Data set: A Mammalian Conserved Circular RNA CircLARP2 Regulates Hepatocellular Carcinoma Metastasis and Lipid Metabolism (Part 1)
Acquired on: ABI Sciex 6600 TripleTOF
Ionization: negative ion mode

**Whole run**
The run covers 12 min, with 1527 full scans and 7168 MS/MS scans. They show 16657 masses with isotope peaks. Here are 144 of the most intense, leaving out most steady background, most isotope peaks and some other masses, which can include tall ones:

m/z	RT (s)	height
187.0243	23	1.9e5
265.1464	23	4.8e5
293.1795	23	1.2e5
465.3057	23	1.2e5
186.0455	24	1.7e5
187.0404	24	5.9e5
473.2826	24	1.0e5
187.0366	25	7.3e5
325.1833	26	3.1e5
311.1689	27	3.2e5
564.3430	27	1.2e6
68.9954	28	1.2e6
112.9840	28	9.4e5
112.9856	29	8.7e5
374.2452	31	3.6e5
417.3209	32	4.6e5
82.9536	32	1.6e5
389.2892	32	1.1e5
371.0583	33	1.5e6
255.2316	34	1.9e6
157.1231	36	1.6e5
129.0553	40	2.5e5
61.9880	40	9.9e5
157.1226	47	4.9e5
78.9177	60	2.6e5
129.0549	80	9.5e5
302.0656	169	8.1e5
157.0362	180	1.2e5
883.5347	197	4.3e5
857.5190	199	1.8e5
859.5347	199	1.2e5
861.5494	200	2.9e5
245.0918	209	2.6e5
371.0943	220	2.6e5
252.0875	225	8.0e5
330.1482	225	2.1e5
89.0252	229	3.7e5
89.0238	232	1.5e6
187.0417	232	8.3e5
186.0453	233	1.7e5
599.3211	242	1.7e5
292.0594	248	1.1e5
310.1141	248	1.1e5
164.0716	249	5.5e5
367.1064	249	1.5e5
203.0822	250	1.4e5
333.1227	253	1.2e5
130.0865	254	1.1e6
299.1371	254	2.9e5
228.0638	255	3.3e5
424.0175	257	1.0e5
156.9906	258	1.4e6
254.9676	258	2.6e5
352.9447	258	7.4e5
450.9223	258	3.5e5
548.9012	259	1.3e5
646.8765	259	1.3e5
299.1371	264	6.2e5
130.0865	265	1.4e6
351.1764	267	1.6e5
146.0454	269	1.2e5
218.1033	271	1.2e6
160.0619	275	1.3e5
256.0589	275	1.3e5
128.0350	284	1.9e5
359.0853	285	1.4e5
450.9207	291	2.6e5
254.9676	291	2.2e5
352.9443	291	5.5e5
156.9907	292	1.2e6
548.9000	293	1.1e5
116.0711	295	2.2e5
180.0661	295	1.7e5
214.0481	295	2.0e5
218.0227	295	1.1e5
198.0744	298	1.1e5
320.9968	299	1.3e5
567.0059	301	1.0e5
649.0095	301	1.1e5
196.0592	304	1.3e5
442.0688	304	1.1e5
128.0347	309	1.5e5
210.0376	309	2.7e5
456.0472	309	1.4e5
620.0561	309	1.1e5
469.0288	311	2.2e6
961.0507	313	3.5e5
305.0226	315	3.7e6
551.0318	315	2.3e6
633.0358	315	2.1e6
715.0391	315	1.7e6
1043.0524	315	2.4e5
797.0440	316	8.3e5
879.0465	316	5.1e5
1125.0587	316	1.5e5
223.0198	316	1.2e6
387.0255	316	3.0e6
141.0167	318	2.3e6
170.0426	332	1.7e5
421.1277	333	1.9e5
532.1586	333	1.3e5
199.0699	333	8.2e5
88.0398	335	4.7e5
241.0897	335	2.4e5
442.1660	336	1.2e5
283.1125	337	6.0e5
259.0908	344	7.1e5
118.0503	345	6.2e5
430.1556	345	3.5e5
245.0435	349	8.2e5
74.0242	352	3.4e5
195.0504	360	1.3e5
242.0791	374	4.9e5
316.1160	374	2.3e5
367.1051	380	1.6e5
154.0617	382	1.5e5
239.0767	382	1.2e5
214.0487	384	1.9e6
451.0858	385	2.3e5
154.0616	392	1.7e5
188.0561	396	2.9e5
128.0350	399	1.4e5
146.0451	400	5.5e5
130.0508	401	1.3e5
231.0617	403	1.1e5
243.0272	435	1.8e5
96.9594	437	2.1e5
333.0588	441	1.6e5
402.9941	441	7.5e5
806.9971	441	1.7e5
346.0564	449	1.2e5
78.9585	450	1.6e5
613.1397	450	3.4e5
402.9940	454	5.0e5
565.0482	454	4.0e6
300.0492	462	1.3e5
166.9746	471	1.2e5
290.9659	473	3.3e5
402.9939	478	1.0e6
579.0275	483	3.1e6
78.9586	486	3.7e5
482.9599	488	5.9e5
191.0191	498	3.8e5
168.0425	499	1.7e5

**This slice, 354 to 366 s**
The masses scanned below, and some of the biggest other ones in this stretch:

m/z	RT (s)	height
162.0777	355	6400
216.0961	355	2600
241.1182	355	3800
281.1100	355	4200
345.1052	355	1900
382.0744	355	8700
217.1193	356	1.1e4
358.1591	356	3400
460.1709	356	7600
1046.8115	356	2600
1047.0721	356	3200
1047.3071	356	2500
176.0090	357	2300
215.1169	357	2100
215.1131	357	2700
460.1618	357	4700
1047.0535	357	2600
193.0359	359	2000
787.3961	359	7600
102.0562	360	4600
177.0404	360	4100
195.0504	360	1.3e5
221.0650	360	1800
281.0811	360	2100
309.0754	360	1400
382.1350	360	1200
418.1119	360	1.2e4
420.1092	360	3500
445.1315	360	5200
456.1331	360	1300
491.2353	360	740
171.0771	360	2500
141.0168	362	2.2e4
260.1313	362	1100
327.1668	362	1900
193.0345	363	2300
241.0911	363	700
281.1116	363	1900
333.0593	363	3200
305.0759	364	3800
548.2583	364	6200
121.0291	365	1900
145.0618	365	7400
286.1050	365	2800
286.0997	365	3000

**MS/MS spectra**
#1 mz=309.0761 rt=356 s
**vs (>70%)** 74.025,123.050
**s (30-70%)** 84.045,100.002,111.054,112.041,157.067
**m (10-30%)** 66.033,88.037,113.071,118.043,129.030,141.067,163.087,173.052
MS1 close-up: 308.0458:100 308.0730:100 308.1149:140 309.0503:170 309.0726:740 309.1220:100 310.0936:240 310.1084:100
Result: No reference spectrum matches. No formula scored well. Low-mass fragments fit 112.041 C5H6NO2-, 84.045 C4H6NO-, 74.025 C2H4NO2-.

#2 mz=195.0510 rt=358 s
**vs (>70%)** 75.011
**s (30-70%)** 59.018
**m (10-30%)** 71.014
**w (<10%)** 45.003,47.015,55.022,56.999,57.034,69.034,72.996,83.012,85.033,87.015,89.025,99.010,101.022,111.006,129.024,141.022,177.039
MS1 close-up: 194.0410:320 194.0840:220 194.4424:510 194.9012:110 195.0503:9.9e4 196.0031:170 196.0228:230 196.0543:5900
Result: The ion is C6H11O7-. A better scan would help confirm this. Some main peaks are unassigned, so the spectrum may be mixed.

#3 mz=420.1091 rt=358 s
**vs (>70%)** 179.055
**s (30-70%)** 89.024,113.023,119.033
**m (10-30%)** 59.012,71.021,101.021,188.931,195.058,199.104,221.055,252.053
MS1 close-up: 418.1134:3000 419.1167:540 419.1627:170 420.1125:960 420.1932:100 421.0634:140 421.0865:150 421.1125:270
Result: Tentatively Gal.beta.1-4GlcNAc, CC(=O)NC1C(O)OC(CO)C(OC2OC(CO)C(O)C(O)C2O)C1O or a related isomer (C14H25NO11, [M+Cl]-). What was isolated is the M+2 isotope of that ion.

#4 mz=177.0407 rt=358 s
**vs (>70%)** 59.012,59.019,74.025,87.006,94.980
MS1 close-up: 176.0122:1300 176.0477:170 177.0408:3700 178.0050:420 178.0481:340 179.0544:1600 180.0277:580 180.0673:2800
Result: Tentative composition C6H9O6-. Some main peaks are unassigned, so the spectrum may be mixed.

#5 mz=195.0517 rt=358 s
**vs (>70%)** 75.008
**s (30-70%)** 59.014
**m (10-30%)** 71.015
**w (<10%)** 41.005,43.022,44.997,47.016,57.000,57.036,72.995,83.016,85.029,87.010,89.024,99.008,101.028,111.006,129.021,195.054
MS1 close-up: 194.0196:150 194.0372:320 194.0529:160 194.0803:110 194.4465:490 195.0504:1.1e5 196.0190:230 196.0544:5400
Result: Tentative: Gluconic acid (C6H12O7, [M-H]-), O=C(O)C(O)C(O)C(O)C(O)CO, or a close isomer.
Annotated peaks:
  99.008 = C4H3O3-
  89.024 = C3H5O3-
  87.010 = C3H3O3-
  85.029 = C4H5O2-
  75.008 = C2H3O3-
  59.014 = C2H3O2-

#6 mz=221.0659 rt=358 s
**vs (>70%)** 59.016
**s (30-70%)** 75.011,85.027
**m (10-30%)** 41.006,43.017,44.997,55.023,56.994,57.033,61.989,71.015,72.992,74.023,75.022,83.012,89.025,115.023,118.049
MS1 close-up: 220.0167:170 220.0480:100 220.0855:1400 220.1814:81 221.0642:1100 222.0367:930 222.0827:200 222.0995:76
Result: Tentative composition C8H13O7-. Some main peaks are unassigned, so the spectrum may be mixed.

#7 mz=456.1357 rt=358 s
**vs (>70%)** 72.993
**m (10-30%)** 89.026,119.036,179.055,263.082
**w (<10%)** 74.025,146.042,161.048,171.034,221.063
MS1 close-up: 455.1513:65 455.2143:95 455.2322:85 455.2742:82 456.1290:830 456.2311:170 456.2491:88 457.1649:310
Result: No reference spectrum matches. Tentative formulas, best first: C20H26NO9S- 0.26. Low-mass fragments fit 74.025 C2H4NO2-, 72.993 C2HO3-.

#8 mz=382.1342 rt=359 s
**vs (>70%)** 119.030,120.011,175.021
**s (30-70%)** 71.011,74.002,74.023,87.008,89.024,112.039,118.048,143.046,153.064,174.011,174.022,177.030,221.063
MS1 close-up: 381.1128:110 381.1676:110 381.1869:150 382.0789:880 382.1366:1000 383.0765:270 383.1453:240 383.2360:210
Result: Tentative composition C14H24NO11-. A better scan would help confirm this.

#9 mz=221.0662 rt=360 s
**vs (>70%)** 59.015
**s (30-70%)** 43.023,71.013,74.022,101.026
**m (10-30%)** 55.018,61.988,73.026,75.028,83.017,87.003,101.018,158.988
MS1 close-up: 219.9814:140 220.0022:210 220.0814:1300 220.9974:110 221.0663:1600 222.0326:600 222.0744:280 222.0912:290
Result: Tentative composition C8H13O7-. Some main peaks are unassigned, so the spectrum may be mixed.

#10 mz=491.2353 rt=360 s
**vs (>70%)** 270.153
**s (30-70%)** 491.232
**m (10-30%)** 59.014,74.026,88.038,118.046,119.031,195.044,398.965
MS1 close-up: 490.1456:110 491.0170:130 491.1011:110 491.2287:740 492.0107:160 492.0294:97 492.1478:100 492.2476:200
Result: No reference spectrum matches. No formula scored well. Low-mass fragments fit 74.026 C2H4NO2-, 59.014 C2H3O2-.

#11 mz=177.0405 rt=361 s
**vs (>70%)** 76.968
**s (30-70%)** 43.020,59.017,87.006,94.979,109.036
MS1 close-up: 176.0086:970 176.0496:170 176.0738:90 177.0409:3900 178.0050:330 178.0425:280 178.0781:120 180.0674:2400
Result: Tentative composition C6H9O6-. Some main peaks are unassigned, so the spectrum may be mixed.

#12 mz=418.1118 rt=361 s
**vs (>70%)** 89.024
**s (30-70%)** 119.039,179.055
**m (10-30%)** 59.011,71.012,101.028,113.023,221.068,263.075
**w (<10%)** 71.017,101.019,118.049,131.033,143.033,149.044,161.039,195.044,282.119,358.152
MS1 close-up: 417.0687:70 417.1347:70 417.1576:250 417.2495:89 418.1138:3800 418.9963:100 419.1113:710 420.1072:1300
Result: Elutes with scan 8, and the two masses fit one molecule, C14H25NO11, as [M-H]- there and [M+Cl]- here. Tentatively Gal.beta.1-4GlcNAc, CC(=O)NC1C(O)OC(CO)C(OC2OC(CO)C(O)C(O)C2O)C1O or a related isomer (C14H25NO11, [M+Cl]-).
Annotated peaks:
  282.119 = C10H20NO8-
  263.075 = C10H15O8-
  221.068 = C8H13O7-
  179.055 = C6H11O6-
  113.023 = C5H5O3-
  89.024 = C3H5O3-

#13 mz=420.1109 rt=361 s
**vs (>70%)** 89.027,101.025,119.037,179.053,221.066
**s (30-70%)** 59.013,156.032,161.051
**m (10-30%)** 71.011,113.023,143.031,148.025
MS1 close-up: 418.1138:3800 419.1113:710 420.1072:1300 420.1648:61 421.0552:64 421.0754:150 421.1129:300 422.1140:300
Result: Likely Gal.beta.1-4GlcNAc, CC(=O)NC1C(O)OC(CO)C(OC2OC(CO)C(O)C(O)C2O)C1O or a close isomer (C14H25NO11, [M+Cl]-). What was isolated is the M+2 isotope of that ion.

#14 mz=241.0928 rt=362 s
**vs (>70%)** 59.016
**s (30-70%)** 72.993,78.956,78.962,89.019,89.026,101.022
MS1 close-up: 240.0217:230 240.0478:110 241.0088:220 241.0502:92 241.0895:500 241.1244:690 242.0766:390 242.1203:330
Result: Tentative composition C8H17O8-. A better scan would help confirm this. Some main peaks are unassigned, so the spectrum may be mixed.

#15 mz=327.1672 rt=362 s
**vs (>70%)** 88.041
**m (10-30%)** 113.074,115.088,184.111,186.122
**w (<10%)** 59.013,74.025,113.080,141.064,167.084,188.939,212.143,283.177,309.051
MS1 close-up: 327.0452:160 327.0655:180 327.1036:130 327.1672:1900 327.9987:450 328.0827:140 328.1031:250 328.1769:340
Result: Ion C14H23N4O5-, likely [M-H]- of C14H24N4O5; structure open.
Annotated peaks:
  283.177 = C13H23N4O3- loss of CO2
  115.088 = C5H11N2O-
  88.041 = C3H6NO2-
  74.025 = C2H4NO2-
  59.013 = C2H3O2-

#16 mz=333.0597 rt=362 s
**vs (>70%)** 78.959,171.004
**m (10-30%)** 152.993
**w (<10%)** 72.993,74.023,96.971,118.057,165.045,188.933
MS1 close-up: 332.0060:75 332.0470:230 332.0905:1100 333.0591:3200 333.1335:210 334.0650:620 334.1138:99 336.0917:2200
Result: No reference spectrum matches. Tentative formulas, best first: C10H14N4O7P- 0.24. Precursor loses C6H10O5 to 171.004. Low-mass fragments fit 74.023 C2H4NO2-.

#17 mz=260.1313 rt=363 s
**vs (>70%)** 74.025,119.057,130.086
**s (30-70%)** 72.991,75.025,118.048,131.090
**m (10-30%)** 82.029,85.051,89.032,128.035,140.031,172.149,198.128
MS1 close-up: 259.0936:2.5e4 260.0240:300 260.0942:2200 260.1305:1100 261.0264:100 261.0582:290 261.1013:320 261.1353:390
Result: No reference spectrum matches. Tentative formulas, best first: C15H18NO3- 0.48. Precursor loses C5H7NO3 to 131.090. Low-mass fragments fit 74.025 C2H4NO2-. The spectrum may be mixed.

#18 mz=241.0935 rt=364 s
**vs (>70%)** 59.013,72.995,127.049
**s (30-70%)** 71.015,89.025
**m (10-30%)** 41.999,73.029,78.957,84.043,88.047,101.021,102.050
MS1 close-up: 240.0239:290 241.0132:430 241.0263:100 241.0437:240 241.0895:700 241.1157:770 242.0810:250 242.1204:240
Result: Ion C8H17O8-, likely [M-H]- of C8H18O8; structure open.

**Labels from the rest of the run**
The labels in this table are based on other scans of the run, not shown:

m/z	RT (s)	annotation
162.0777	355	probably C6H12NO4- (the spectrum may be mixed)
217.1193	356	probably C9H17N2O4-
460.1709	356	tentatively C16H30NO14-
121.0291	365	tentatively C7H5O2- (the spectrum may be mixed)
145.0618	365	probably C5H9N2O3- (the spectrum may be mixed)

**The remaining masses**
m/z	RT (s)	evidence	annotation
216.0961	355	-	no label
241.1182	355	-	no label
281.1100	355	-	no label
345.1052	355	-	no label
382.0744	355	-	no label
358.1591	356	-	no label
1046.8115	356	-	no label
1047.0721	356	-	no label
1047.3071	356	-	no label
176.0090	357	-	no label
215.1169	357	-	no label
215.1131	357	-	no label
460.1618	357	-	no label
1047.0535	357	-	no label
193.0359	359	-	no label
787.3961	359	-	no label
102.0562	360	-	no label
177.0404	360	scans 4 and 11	tentatively C6H9O6- (the spectrum may be mixed)
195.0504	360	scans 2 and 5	tentatively Gluconic acid or an isomer, C6H12O7 [M-H]-
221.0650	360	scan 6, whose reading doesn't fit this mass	no label
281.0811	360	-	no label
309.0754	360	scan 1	no label
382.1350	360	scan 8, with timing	probably [M-H]- of the molecule that gives 418.1119 (tentatively Gal.beta.1-4GlcNAc or an isomer)
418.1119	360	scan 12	tentatively Gal.beta.1-4GlcNAc or an isomer, C14H25NO11 [M+Cl]-
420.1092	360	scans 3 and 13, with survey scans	probably an isotope peak of 418.1119
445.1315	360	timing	probably [M+NO3]- of the molecule that gives 418.1119 (tentatively Gal.beta.1-4GlcNAc or an isomer)
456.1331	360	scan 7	no label
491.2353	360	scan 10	no label
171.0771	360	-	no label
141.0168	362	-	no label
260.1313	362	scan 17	no label
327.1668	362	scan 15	probably C14H24N4O5 [M-H]-
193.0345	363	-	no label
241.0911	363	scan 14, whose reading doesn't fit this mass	no label
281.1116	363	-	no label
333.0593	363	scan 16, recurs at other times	no label (perhaps background, or a peak's tail)
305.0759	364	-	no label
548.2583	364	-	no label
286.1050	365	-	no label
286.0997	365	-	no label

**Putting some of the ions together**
- At 360 s, 3 masses probably come from one molecule, tentatively Gal.beta.1-4GlcNAc or an isomer (C14H25NO11): 418.1119 [M+Cl]-, 382.1350 [M-H]- and 445.1315 [M+NO3]-.